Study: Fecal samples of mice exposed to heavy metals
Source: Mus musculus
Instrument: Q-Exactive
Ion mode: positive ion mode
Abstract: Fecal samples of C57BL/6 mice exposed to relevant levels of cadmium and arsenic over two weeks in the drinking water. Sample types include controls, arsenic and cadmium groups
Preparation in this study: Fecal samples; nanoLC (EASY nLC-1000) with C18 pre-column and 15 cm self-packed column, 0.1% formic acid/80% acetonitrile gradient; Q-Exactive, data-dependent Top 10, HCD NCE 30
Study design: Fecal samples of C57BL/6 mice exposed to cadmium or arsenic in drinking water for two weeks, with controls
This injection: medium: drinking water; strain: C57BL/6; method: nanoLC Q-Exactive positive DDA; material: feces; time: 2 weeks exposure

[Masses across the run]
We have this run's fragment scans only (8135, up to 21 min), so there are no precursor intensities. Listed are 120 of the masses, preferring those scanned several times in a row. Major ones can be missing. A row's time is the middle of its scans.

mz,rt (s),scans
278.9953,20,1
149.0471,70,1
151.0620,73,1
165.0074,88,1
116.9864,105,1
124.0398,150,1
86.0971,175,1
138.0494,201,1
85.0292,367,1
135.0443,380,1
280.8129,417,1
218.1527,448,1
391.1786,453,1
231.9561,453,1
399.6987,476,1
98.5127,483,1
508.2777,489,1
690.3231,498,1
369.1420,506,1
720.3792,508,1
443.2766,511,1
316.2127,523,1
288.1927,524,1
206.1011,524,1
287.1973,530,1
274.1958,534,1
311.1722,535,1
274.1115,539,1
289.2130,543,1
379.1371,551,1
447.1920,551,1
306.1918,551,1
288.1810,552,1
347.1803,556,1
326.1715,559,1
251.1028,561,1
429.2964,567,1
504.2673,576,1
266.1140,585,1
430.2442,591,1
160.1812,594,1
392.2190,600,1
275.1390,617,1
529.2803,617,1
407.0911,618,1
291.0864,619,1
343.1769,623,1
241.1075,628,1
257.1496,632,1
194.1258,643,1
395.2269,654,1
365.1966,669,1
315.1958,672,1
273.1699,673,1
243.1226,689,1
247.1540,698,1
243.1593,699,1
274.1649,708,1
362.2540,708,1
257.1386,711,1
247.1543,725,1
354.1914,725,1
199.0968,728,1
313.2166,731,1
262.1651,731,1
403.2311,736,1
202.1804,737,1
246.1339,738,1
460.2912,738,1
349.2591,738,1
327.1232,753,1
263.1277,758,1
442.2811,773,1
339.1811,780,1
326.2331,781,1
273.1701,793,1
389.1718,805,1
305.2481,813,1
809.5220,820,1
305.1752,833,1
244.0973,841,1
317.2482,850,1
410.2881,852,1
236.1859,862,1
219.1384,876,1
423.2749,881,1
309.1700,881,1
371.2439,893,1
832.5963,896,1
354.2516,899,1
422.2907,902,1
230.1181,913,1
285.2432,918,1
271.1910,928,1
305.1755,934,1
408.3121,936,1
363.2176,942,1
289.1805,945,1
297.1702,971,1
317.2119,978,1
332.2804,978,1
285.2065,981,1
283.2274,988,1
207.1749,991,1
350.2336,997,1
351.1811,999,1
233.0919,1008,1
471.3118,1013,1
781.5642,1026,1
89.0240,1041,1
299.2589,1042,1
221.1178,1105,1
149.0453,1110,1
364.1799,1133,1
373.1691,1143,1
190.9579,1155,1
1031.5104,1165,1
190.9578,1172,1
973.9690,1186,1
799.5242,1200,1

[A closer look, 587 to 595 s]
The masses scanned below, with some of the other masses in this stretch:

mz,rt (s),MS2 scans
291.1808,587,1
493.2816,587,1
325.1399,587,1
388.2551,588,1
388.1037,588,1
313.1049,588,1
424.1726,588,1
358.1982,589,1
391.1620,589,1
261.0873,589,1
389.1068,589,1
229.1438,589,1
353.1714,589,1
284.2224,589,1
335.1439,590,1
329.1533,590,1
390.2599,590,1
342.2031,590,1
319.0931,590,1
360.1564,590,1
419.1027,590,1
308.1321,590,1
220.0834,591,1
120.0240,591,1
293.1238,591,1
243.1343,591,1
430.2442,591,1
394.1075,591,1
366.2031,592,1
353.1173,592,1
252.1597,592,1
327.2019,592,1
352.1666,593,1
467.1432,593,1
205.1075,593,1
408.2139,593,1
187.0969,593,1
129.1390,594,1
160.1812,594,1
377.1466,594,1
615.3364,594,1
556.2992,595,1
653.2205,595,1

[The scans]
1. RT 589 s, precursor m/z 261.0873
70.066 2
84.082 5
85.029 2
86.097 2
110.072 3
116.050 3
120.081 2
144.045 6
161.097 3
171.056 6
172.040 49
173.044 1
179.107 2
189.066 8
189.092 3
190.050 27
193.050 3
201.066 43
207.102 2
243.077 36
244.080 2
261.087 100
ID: Tentatively 3-[(2-oxo-1H-quinoline-4-carbonyl)amino]propanoic acid, O=C(O)CCNC(=O)c1cc(=O)[nH]c2ccccc12 (C13H12N2O4, [M+H]+). Class: Quinolines and derivatives.
Peak assignments:
70.066 = C4H8N+ loss of C9H5NO4
116.050 = C8H6N+ loss of C5H7NO4
144.045 = C9H6NO+ loss of C4H7NO3
161.097 = C11H13O+ loss of C2N2O3
171.056 = C10H7N2O+ loss of C3H6O3
172.040 = C10H6NO2+ loss of C3H7NO2
189.066 = C10H9N2O2+ loss of C3H4O2
189.092 = C12H13O2+ loss of CN2O2
190.050 = C10H8NO3+ loss of C3H5NO
193.050 = C10H9O4+ loss of C3H4N2
201.066 = C11H9N2O2+ loss of C2H4O2
243.077 = C13H11N2O3+ loss of H2O
261.087 = C13H13N2O4+ precursor
Chance of each structure for C13H12N2O4 [M+H]+:
3-[(2-oxo-1H-quinoline-4-carbonyl)amino]propanoic acid, O=C(O)CCNC(=O)c1cc(=O)[nH]c2ccccc12 (0.56)
something else (0.44)

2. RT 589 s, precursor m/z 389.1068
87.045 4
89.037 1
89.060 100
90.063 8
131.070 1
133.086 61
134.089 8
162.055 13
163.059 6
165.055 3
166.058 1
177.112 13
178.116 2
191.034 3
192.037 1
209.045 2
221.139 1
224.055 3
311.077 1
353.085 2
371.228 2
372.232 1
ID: Ion formula probably C19H18NO8+. What was isolated is the M+1 isotope of that ion.

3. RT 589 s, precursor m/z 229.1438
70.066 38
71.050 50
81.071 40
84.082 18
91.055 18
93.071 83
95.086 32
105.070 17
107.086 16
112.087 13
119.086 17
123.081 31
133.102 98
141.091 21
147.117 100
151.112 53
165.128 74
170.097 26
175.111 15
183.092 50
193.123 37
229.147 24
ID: Neutral losses: 2 H2O to 193.123, 3 H2O to 175.111, CH2O2 + H2O to 165.128. Small ions: 170.097 C12H12N+, 112.087 C5H10N3+, 107.086 C8H11+, 95.086 C7H11+, 93.071 C7H9+, 84.082 C5H10N+, 81.071 C6H9+, 71.050 C4H7O+, 70.066 C4H8N+.

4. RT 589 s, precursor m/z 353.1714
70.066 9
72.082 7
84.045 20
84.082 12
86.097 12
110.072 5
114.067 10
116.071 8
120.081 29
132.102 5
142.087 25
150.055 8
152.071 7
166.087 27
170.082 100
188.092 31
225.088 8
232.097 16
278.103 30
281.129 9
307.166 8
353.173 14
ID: Likely formula C17H24N2O6 ([M+H]+, ion C17H25N2O6+). Class: Carboxylic acids and derivatives.
Peak assignments:
70.066 = C4H8N+
72.082 = C4H10N+
84.045 = C4H6NO+
84.082 = C5H10N+
86.097 = C5H12N+
116.071 = C5H10NO2+
120.081 = C8H10N+
132.102 = C6H14NO2+
142.087 = C7H12NO2+
150.055 = C8H8NO2+
152.071 = C8H10NO2+
166.087 = C9H12NO2+ loss of C8H13NO4
170.082 = C8H12NO3+ loss of C9H13NO3
188.092 = C8H14NO4+ loss of C9H11NO2
225.088 = C10H13N2O4+ loss of C7H12O2
232.097 = C13H14NO3+ loss of C4H11NO3
278.103 = C14H16NO5+ loss of C3H9NO
281.129 = C17H17N2O2+
307.166 = C16H23N2O4+ loss of CH2O2
353.173 = C17H25N2O6+ precursor
Chance of each structure for C17H24N2O6 [M+H]+:
CC(O)CNC(CCC(=O)NC(Cc1ccccc1)C(=O)O)C(=O)O (in silico) (0.13)
CC(CO)NC(CCC(=O)NC(Cc1ccccc1)C(=O)O)C(=O)O (in silico) (0.03)
something else (0.84)

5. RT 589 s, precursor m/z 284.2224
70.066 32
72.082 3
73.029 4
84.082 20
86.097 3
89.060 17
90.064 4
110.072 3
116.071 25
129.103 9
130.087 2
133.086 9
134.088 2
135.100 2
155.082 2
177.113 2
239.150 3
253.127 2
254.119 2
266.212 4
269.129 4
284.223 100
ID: Ion formula probably C16H30NO3+.
Peak assignments:
70.066 = C4H8N+
72.082 = C4H10N+
73.029 = C3H5O2+
84.082 = C5H10N+
86.097 = C5H12N+ loss of C11H18O3
116.071 = C5H10NO2+ loss of C11H20O
130.087 = C6H12NO2+ loss of C10H18O
266.212 = C16H28NO2+ loss of H2O
284.223 = C16H30NO3+ precursor

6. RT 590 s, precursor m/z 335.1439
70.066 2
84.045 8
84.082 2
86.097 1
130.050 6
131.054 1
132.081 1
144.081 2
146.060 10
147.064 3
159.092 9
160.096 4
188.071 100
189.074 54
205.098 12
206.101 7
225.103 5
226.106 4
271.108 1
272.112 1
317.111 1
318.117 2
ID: Small ions: 159.092 C10H11N2+, 130.050 C5H8NO3+, 84.045 C4H6NO+. Formula candidates: C17H23N2O3S+ 0.28.

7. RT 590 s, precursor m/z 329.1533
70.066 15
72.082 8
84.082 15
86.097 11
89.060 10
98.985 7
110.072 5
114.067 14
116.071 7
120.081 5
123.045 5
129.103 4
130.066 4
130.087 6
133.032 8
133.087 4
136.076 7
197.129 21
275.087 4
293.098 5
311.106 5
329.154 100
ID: Small ions: 133.087 C6H13O3+, 130.087 C6H12NO2+, 130.066 C9H8N+, 129.103 C6H13N2O+, 123.045 C7H7O2+, 120.081 C8H10N+, 116.071 C5H10NO2+, 114.067 C4H8N3O+, 110.072 C5H8N3+, 89.060 C4H9O2+, 86.097 C5H12N+, 84.082 C5H10N+, 72.082 C4H10N+, 70.066 C4H8N+. Formula candidates: C15H25N2O4S+ 0.12.

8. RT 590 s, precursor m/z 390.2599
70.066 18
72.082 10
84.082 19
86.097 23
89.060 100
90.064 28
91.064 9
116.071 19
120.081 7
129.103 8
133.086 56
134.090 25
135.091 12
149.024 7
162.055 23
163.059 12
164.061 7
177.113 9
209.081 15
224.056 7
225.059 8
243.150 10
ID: Formula candidates: C18H36N3O6+ 0.83. Top candidate: [M+H]+ of C18H35N3O6. If C18H36N3O6+: fragment formulas: 243.150 C15H19N2O+, 209.081 C11H13O4+, 177.113 C8H17O4+, 162.055 C9H8NO2+, 149.024 C8H5O3+, 133.086 C6H13O3+, 129.103 C6H13N2O+, 120.081 C8H10N+, 116.071 C5H10NO2+, 89.060 C4H9O2+, 86.097 C5H12N+, 84.082 C5H10N+, 72.082 C4H10N+, 70.066 C4H8N+.

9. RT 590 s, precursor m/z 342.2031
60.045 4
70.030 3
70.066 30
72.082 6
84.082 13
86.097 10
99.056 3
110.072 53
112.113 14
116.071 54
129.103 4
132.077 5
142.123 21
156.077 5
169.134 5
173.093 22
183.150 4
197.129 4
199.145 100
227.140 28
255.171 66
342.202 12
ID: Likely formula C16H27N3O5 ([M+H]+, ion C16H28N3O5+). This scan alone may not settle the call.
Peak assignments:
70.066 = C4H8N+
72.082 = C4H10N+
84.082 = C5H10N+
86.097 = C5H12N+
110.072 = C5H8N3+
112.113 = C7H14N+
116.071 = C5H10NO2+
132.077 = C4H10N3O2+
142.123 = C8H16NO+
156.077 = C6H10N3O2+ loss of C10H18O3
169.134 = C9H17N2O+ loss of C7H11NO4
173.093 = C7H13N2O3+ loss of C9H15NO2
183.150 = C10H19N2O+ loss of C6H9NO4
199.145 = C10H19N2O2+ loss of C6H9NO3
227.140 = C11H19N2O3+ loss of C5H9NO2
255.171 = C13H23N2O3+ loss of C3H5NO2
342.202 = C16H28N3O5+ precursor

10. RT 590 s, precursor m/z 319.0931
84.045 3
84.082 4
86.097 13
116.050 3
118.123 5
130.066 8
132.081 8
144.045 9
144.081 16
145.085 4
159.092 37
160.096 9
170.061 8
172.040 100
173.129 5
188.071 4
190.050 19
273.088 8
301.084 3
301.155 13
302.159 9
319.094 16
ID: Likely formula C15H14N2O6 ([M+H]+, ion C15H15N2O6+). Class: Carboxylic acids and derivatives.
Peak assignments:
130.066 = C9H8N+ loss of C6H7NO6
132.081 = C9H10N+ loss of C6H5NO6
144.045 = C9H6NO+ loss of C6H9NO5
144.081 = C10H10N+ loss of C5H5NO6
159.092 = C10H11N2+ loss of C5H4O6
170.061 = C11H8NO+ loss of C4H7NO5
172.040 = C10H6NO2+ loss of C5H9NO4
190.050 = C10H8NO3+ loss of C5H7NO3
273.088 = C14H13N2O4+ loss of CH2O2
319.094 = C15H15N2O6+ precursor
Chance of each structure for C15H14N2O6 [M+H]+:
N#CC(=Cc1ccc(O)cc1)C(=O)NC(CCC(=O)O)C(=O)O (in silico) (0.12)
O=C(O)CCC(NC(=O)c1cc(=O)[nH]c2ccccc12)C(=O)O (in silico) (0.07)
something else (0.81)

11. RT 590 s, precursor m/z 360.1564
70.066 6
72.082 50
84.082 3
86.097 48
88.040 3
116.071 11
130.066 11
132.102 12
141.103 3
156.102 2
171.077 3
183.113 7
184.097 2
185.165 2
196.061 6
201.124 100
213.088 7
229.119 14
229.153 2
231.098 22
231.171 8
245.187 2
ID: The ion is C18H22N3O5+. This scan alone may not settle the call.
Peak assignments:
70.066 = C4H8N+
72.082 = C4H10N+
86.097 = C5H12N+
116.071 = C5H10NO2+
130.066 = C9H8N+
132.102 = C6H14NO2+
183.113 = C9H15N2O2+ loss of C9H7NO3
196.061 = C9H10NO4+ loss of C9H12N2O
201.124 = C9H17N2O3+ loss of C9H5NO2
213.088 = C9H13N2O4+ loss of C9H9NO
229.119 = C10H17N2O4+ loss of C8H5NO
231.098 = C9H15N2O5+ loss of C9H7N

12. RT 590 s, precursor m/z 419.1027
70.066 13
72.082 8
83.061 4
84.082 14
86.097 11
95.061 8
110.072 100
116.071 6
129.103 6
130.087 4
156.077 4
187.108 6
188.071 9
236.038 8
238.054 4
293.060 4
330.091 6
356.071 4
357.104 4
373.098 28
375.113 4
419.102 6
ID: Neutral losses: CH2O2 to 373.098. Formula candidates: C18H19N4O6S+ 0.55. Top candidate: [M+H]+ of C18H18N4O6S. If C18H19N4O6S+: assigned ions: 375.113 C17H19N4O4S+, 373.098 C17H17N4O4S+, 356.071 C17H14N3O4S+, 330.091 C16H16N3O3S+, 236.038 C11H10NO3S+, 188.071 C11H10NO2+, 129.103 C6H13N2O+, 116.071 C5H10NO2+, 110.072 C5H8N3+, 95.061 C5H7N2+, 86.097 C5H12N+, 84.082 C5H10N+, 72.082 C4H10N+, 70.066 C4H8N+.

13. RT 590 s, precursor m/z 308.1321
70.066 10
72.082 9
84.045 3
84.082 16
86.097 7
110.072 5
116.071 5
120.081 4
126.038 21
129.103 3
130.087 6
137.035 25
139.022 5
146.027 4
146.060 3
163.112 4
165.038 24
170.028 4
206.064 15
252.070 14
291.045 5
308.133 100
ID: Neutral losses: C4H8 to 252.070. Small ions: 120.081 C8H10N+, 116.071 C5H10NO2+, 86.097 C5H12N+, 84.082 C5H10N+, 84.045 C4H6NO+, 72.082 C4H10N+, 70.066 C4H8N+.

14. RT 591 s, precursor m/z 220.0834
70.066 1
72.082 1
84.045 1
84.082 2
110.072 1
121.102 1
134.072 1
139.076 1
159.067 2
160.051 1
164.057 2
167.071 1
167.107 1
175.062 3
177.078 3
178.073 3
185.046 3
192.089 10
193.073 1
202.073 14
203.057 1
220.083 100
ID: Likely formula C9H9N5O2 ([M+H]+, ion C9H10N5O2+).
Peak assignments:
84.045 = C4H6NO+ loss of C5H4N4O
110.072 = C5H8N3+ loss of C4H2N2O2
134.072 = C7H8N3+ loss of C2H2N2O2
159.067 = C8H7N4+ loss of CH3NO2
160.051 = C8H6N3O+ loss of CH4N2O
164.057 = C6H6N5O+ loss of C3H4O
175.062 = C8H7N4O+ loss of CH3NO
177.078 = C8H9N4O+ loss of HNCO
178.073 = C7H8N5O+ loss of C2H2O
185.046 = C9H5N4O+ loss of H2O + NH3
192.089 = C8H10N5O+ loss of CO
193.073 = C8H9N4O2+ loss of HCN
202.073 = C9H8N5O+ loss of H2O
203.057 = C9H7N4O2+ loss of NH3
220.083 = C9H10N5O2+ precursor
Chance of each structure for C9H9N5O2 [M+H]+:
2-amino-6-propanoyl-3H-pteridin-4-one, CCC(=O)c1cnc2nc(N)[nH]c(=O)c2n1 (0.31)
2-amino-7-propanoyl-3H-pteridin-4-one, CCC(=O)c1cnc2c(=O)[nH]c(N)nc2n1 (0.04)
Nc1nc2n[nH]c(CC#CCO)c2c(=O)[nH]1 (0.04)
2-amino-6-[(E)-prop-1-enyl]-3,8-dihydropteridine-4,7-dione, CC=Cc1nc2c(=O)[nH]c(N)nc2[nH]c1=O (0.04)
something else (0.57)

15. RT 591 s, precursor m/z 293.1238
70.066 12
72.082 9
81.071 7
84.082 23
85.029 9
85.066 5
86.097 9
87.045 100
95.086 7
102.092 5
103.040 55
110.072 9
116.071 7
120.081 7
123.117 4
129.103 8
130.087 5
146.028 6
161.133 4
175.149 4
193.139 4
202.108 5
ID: Small ions: 129.103 C6H13N2O+, 120.081 C8H10N+, 116.071 C5H10NO2+, 110.072 C5H8N3+, 103.040 C4H7O3+, 102.092 C5H12NO+, 95.086 C7H11+, 87.045 C4H7O2+, 86.097 C5H12N+, 85.066 C5H9O+, 85.029 C4H5O2+, 84.082 C5H10N+, 81.071 C6H9+, 72.082 C4H10N+, 70.066 C4H8N+.

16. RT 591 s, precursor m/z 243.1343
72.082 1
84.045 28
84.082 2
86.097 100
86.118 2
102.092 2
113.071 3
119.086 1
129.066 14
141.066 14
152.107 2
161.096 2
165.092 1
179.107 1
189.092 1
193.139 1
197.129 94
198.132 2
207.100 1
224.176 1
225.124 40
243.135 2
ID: The ion is C11H19N2O4+. Class: Carboxylic acids and derivatives.
Peak assignments:
84.045 = C4H6NO+ loss of C7H13NO3
86.097 = C5H12N+ loss of C6H7NO4
129.066 = C5H9N2O2+ loss of C6H10O2
141.066 = C6H9N2O2+ loss of C5H10O2
197.129 = C10H17N2O2+ loss of CH2O2
225.124 = C11H17N2O3+ loss of H2O
243.135 = C11H19N2O4+ precursor

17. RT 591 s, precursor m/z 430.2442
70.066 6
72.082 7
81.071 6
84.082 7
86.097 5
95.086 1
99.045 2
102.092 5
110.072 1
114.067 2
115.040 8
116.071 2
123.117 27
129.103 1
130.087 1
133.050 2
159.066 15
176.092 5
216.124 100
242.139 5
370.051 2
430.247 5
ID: Likely COC(=O)CCC(=O)OCCN1C(C)(C)CC(OC(=O)CCC(=O)OC)CC1(C)C (C21H35NO8, [M+H]+). Class: Carboxylic acids and derivatives.
Peak assignments:
70.066 = C4H8N+
72.082 = C4H10N+
81.071 = C6H9+
84.082 = C5H10N+ tetrahydropyridinium (piperidine type)
86.097 = C5H12N+
102.092 = C5H12NO+
115.040 = C5H7O3+ (*C(=O)CCC(=O)OC)
123.117 = C9H15+
159.066 = C7H11O4+ (*CCOC(=O)CCC(=O)OC)
176.092 = C7H14NO4+
216.124 = C10H18NO4+
242.139 = C12H20NO4+ loss of C9H16O4
430.247 = C21H36NO8+ precursor
Chance of each structure for C21H35NO8 [M+H]+:
COC(=O)CCC(=O)OCCN1C(C)(C)CC(OC(=O)CCC(=O)OC)CC1(C)C (0.77)
something else (0.23)

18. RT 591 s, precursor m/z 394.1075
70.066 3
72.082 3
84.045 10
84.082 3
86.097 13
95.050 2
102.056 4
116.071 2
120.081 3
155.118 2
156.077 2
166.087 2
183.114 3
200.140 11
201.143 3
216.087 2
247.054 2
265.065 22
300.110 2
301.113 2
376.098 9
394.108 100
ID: Ion formula probably C17H20N3O6S+.
Peak assignments:
70.066 = C4H8N+
72.082 = C4H10N+
84.045 = C4H6NO+
84.082 = C5H10N+
86.097 = C5H12N+
95.050 = C6H7O+
102.056 = C4H8NO2+
116.071 = C5H10NO2+
120.081 = C8H10N+
155.118 = C8H15N2O+
156.077 = C6H10N3O2+
166.087 = C9H12NO2+
183.114 = C9H15N2O2+
216.087 = C9H14NO5+ loss of C8H6N2OS
247.054 = C12H11N2O2S+ loss of C5H9NO4
265.065 = C12H13N2O3S+ loss of C5H7NO3
376.098 = C17H18N3O5S+ loss of H2O
394.108 = C17H20N3O6S+ precursor

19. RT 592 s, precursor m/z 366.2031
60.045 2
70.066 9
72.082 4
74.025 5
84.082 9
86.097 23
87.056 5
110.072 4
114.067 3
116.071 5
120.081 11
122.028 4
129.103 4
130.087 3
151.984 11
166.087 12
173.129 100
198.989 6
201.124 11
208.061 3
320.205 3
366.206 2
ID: [M+H]+ of C18H27N3O5; a weak lead is Ser-Leu-Phe, CC(C)CC(NC(=O)C(N)CO)C(=O)NC(Cc1ccccc1)C(=O)O or something close to it. Class: Polypeptides.
Peak assignments:
70.066 = C4H8N+
72.082 = C4H10N+
74.025 = C2H4NO2+
84.082 = C5H10N+
86.097 = C5H12N+
87.056 = C3H7N2O+
116.071 = C5H10NO2+
120.081 = C8H10N+
166.087 = C9H12NO2+
173.129 = C8H17N2O2+ loss of C10H11NO3
201.124 = C9H17N2O3+ loss of C9H11NO2
366.206 = C18H28N3O5+ precursor
Chance of each structure for C18H27N3O5 [M+H]+:
Ser-Leu-Phe, CC(C)CC(NC(=O)C(N)CO)C(=O)NC(Cc1ccccc1)C(=O)O (0.13)
Ser-Ile-Phe, CCC(C)C(NC(=O)C(N)CO)C(=O)NC(Cc1ccccc1)C(=O)O (0.07)
something else (0.80)

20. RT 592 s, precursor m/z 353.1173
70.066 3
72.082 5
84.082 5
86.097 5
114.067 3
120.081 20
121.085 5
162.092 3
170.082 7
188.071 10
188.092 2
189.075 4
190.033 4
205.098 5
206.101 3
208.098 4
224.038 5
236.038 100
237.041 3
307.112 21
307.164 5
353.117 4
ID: Ion formula probably C16H21N2O5S+.
Peak assignments:
72.082 = C4H10N+
84.082 = C5H10N+
86.097 = C5H12N+
120.081 = C8H10N+
170.082 = C8H12NO3+ loss of C8H9NO2S
188.071 = C11H10NO2+ loss of C5H11NO3S
205.098 = C11H13N2O2+ loss of C5H8O3S
208.098 = C11H14NO3+ loss of C5H7NO2S
224.038 = C10H10NO3S+ loss of C6H11NO2
236.038 = C11H10NO3S+ loss of C5H11NO2
307.112 = C15H19N2O3S+ loss of CH2O2
353.117 = C16H21N2O5S+ precursor
Chance of each structure for C16H20N2O5S [M+H]+:
Benzylpenicilloic acid, CC1(C)SC(C(NC(=O)Cc2ccccc2)C(=O)O)NC1C(=O)O (0.17)
something else (0.83)

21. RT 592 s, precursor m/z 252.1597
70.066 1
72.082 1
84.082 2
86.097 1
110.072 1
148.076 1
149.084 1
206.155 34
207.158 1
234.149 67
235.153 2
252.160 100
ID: Likely formula C14H21NO3 ([M+H]+, ion C14H22NO3+).
Peak assignments:
206.155 = C13H20NO+ loss of CH2O2
234.149 = C14H20NO2+ loss of H2O
252.160 = C14H22NO3+ precursor
Chance of each structure for C14H21NO3 [M+H]+:
CC(C)CC(NCCc1ccc(O)cc1)C(=O)O (0.10)
8-(5-hydroxy-6-methyl-2-pyridinyl)octanoic acid, Cc1nc(CCCCCCCC(=O)O)ccc1O (0.06)
2-[(2-hydroxy-2-phenylethyl)amino]-4-methylpentanoic acid, CC(C)CC(NCC(O)c1ccccc1)C(=O)O (0.05)
something else (0.79)

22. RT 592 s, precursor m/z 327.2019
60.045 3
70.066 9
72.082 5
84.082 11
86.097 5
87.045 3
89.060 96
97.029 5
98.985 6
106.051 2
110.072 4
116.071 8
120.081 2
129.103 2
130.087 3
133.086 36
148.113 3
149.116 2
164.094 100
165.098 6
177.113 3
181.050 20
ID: Small ions: 116.071 C5H10NO2+, 89.060 C4H9O2+, 86.097 C5H12N+, 84.082 C5H10N+, 70.066 C4H8N+.

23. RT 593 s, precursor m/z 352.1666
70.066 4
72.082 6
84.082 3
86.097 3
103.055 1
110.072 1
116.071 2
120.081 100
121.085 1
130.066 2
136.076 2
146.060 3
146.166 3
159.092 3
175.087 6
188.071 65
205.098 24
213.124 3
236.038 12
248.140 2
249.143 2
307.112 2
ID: [M+H]+ of H-phe-trp-oh (C20H21N3O3); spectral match. NC(Cc1ccccc1)C(=O)NC(Cc1c[nH]c2ccccc12)C(=O)O. (Organic acids and derivatives / Carboxylic acids and derivatives).
Peak assignments:
70.066 = C4H8N+
72.082 = C4H10N+
84.082 = C5H10N+
86.097 = C5H12N+
103.055 = C8H7+
110.072 = C5H8N3+
116.071 = C5H10NO2+
120.081 = C8H10N+ phenylalanine immonium
130.066 = C9H8N+ indolylmethyl (quinolinium)
146.060 = C9H8NO+
159.092 = C10H11N2+ tryptophan immonium
175.087 = C10H11N2O+ loss of C10H11NO2
188.071 = C11H10NO2+ (*C(Cc1c[nH]c2ccccc12)C(=O)O)
205.098 = C11H13N2O2+ (*NC(Cc1c[nH]c2ccccc12)C(=O)O)

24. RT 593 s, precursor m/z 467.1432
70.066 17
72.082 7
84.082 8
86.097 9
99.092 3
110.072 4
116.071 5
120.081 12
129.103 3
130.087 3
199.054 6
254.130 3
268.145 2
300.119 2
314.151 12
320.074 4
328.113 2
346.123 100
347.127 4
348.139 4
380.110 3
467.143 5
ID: Ion formula probably C20H27N4O5S2+.
Peak assignments:
70.066 = C4H8N+
72.082 = C4H10N+
84.082 = C5H10N+
86.097 = C5H12N+
110.072 = C5H8N3+
116.071 = C5H10NO2+
120.081 = C8H10N+
314.151 = C17H20N3O3+ loss of C3H7NO2S2
346.123 = C17H20N3O3S+ loss of C3H7NO2S
467.143 = C20H27N4O5S2+ precursor

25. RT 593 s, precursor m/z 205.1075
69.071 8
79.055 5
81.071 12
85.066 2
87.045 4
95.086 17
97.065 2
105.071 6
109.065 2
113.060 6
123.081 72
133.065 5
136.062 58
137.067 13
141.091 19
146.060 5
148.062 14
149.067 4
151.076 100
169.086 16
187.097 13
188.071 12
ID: Likely formula C9H16O5 ([M+H]+, ion C9H17O5+).
Peak assignments:
69.071 = C5H9+ loss of C4H8O5
79.055 = C6H7+
81.071 = C6H9+ loss of C3H8O5
95.086 = C7H11+ loss of C2H6O5
105.071 = C8H9+
113.060 = C6H9O2+ loss of C3H8O3
123.081 = C8H11O+
133.065 = C9H9O+
141.091 = C8H13O2+ loss of CH2O2 + H2O
151.076 = C9H11O2+ loss of 3 H2O
169.086 = C9H13O3+ loss of 2 H2O
187.097 = C9H15O4+ loss of H2O

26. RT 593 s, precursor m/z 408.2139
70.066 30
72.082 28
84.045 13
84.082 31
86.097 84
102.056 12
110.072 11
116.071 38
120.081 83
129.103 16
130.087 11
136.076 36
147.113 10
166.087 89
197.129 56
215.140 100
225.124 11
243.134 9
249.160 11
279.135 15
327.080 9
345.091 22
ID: [M+H]+ of C20H29N3O6; a weak lead is Glu-Ile-Phe, CCC(C)C(NC(=O)C(N)CCC(=O)O)C(=O)NC(Cc1ccccc1)C(=O)O or something close to it. Class: Polypeptides.
Peak assignments:
70.066 = C4H8N+
72.082 = C4H10N+
84.045 = C4H6NO+
84.082 = C5H10N+
86.097 = C5H12N+
102.056 = C4H8NO2+
110.072 = C5H8N3+
116.071 = C5H10NO2+
120.081 = C8H10N+
129.103 = C6H13N2O+
130.087 = C6H12NO2+
136.076 = C8H10NO+
147.113 = C6H15N2O2+
166.087 = C9H12NO2+
197.129 = C10H17N2O2+
215.140 = C10H19N2O3+ loss of C10H11NO3
225.124 = C11H17N2O3+ loss of C9H13NO3
243.134 = C11H19N2O4+ loss of C9H11NO2
249.160 = C14H21N2O2+ loss of C6H9NO4
279.135 = C14H19N2O4+ loss of C6H11NO2

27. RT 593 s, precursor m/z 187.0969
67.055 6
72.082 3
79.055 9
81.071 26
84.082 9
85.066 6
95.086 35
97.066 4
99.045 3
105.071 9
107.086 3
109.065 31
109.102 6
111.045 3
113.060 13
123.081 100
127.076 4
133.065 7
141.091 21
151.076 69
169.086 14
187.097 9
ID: Elutes with scan 25, and the two masses fit one molecule, C9H16O5, as [M+H]+ there and [M+H-H2O]+ here. That would make the ion C9H15O4+.
Peak assignments:
79.055 = C6H7+ loss of C3H8O4
81.071 = C6H9+ loss of C3H6O4
85.066 = C5H9O+ loss of C4H6O3
95.086 = C7H11+ loss of C2H4O4
99.045 = C5H7O2+ loss of C4H8O2
105.071 = C8H9+
109.065 = C7H9O+ loss of C2H6O3
111.045 = C6H7O2+ loss of C3H8O2
113.060 = C6H9O2+ loss of C3H6O2
123.081 = C8H11O+ loss of CH2O2 + H2O
127.076 = C7H11O2+ loss of C2H4O2
141.091 = C8H13O2+ loss of CH2O2
151.076 = C9H11O2+ loss of 2 H2O
169.086 = C9H13O3+ loss of H2O
187.097 = C9H15O4+ precursor

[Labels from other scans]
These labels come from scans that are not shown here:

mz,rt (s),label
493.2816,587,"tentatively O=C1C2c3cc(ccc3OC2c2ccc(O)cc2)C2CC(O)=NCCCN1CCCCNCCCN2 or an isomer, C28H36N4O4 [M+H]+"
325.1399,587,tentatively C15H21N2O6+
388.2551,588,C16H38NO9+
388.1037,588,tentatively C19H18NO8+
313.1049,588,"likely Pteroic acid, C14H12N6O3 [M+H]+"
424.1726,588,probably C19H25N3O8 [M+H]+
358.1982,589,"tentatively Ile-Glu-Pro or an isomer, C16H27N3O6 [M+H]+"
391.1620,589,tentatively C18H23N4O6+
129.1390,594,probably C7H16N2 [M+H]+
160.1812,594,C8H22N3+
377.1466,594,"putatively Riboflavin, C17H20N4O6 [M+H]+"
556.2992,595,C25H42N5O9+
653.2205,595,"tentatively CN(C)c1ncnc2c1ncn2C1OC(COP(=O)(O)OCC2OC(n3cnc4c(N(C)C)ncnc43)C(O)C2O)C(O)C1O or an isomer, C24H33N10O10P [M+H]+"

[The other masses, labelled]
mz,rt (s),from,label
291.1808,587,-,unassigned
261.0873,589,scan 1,"tentatively 3-[(2-oxo-1H-quinoline-4-carbonyl)amino]propanoic acid, C13H12N2O4 [M+H]+"
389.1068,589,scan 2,perhaps an isotope peak of C19H18NO8+
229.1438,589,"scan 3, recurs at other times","unassigned (perhaps background, or a peak's tail)"
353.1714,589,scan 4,probably C17H24N2O6 [M+H]+
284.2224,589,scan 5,tentatively C16H30NO3+
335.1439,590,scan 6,unassigned
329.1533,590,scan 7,unassigned
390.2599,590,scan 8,unassigned
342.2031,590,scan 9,probably C16H27N3O5 [M+H]+
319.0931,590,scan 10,probably C15H14N2O6 [M+H]+
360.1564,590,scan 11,probably C18H22N3O5+
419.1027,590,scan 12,unassigned
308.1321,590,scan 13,unassigned
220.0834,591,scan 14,probably C9H9N5O2 [M+H]+
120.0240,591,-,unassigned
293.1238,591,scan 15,unassigned
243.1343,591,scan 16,C11H19N2O4+
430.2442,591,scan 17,"likely COC(=O)CCC(=O)OCCN1C(C)(C)CC(OC(=O)CCC(=O)OC)CC1(C)C, C21H35NO8 [M+H]+, usually a lab contaminant"
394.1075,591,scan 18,tentatively C17H20N3O6S+
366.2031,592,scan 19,"tentatively Ser-Leu-Phe or an isomer, C18H27N3O5 [M+H]+"
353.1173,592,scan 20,tentatively C16H21N2O5S+
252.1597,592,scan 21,probably C14H21NO3 [M+H]+
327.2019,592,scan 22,unassigned
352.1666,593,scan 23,"putatively H-phe-trp-oh, C20H21N3O3 [M+H]+"
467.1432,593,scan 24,tentatively C20H27N4O5S2+
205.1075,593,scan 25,probably C9H16O5 [M+H]+
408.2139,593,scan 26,"tentatively Glu-Ile-Phe or an isomer, C20H29N3O6 [M+H]+"
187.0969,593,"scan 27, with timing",probably [M+H-H2O]+ of the molecule that gives 205.1075 (C9H16O5)
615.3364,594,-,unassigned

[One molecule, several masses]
- At 593 s, 2 masses probably come from one molecule, C9H16O5: 205.1075 [M+H]+ and 187.0969 [M+H-H2O]+.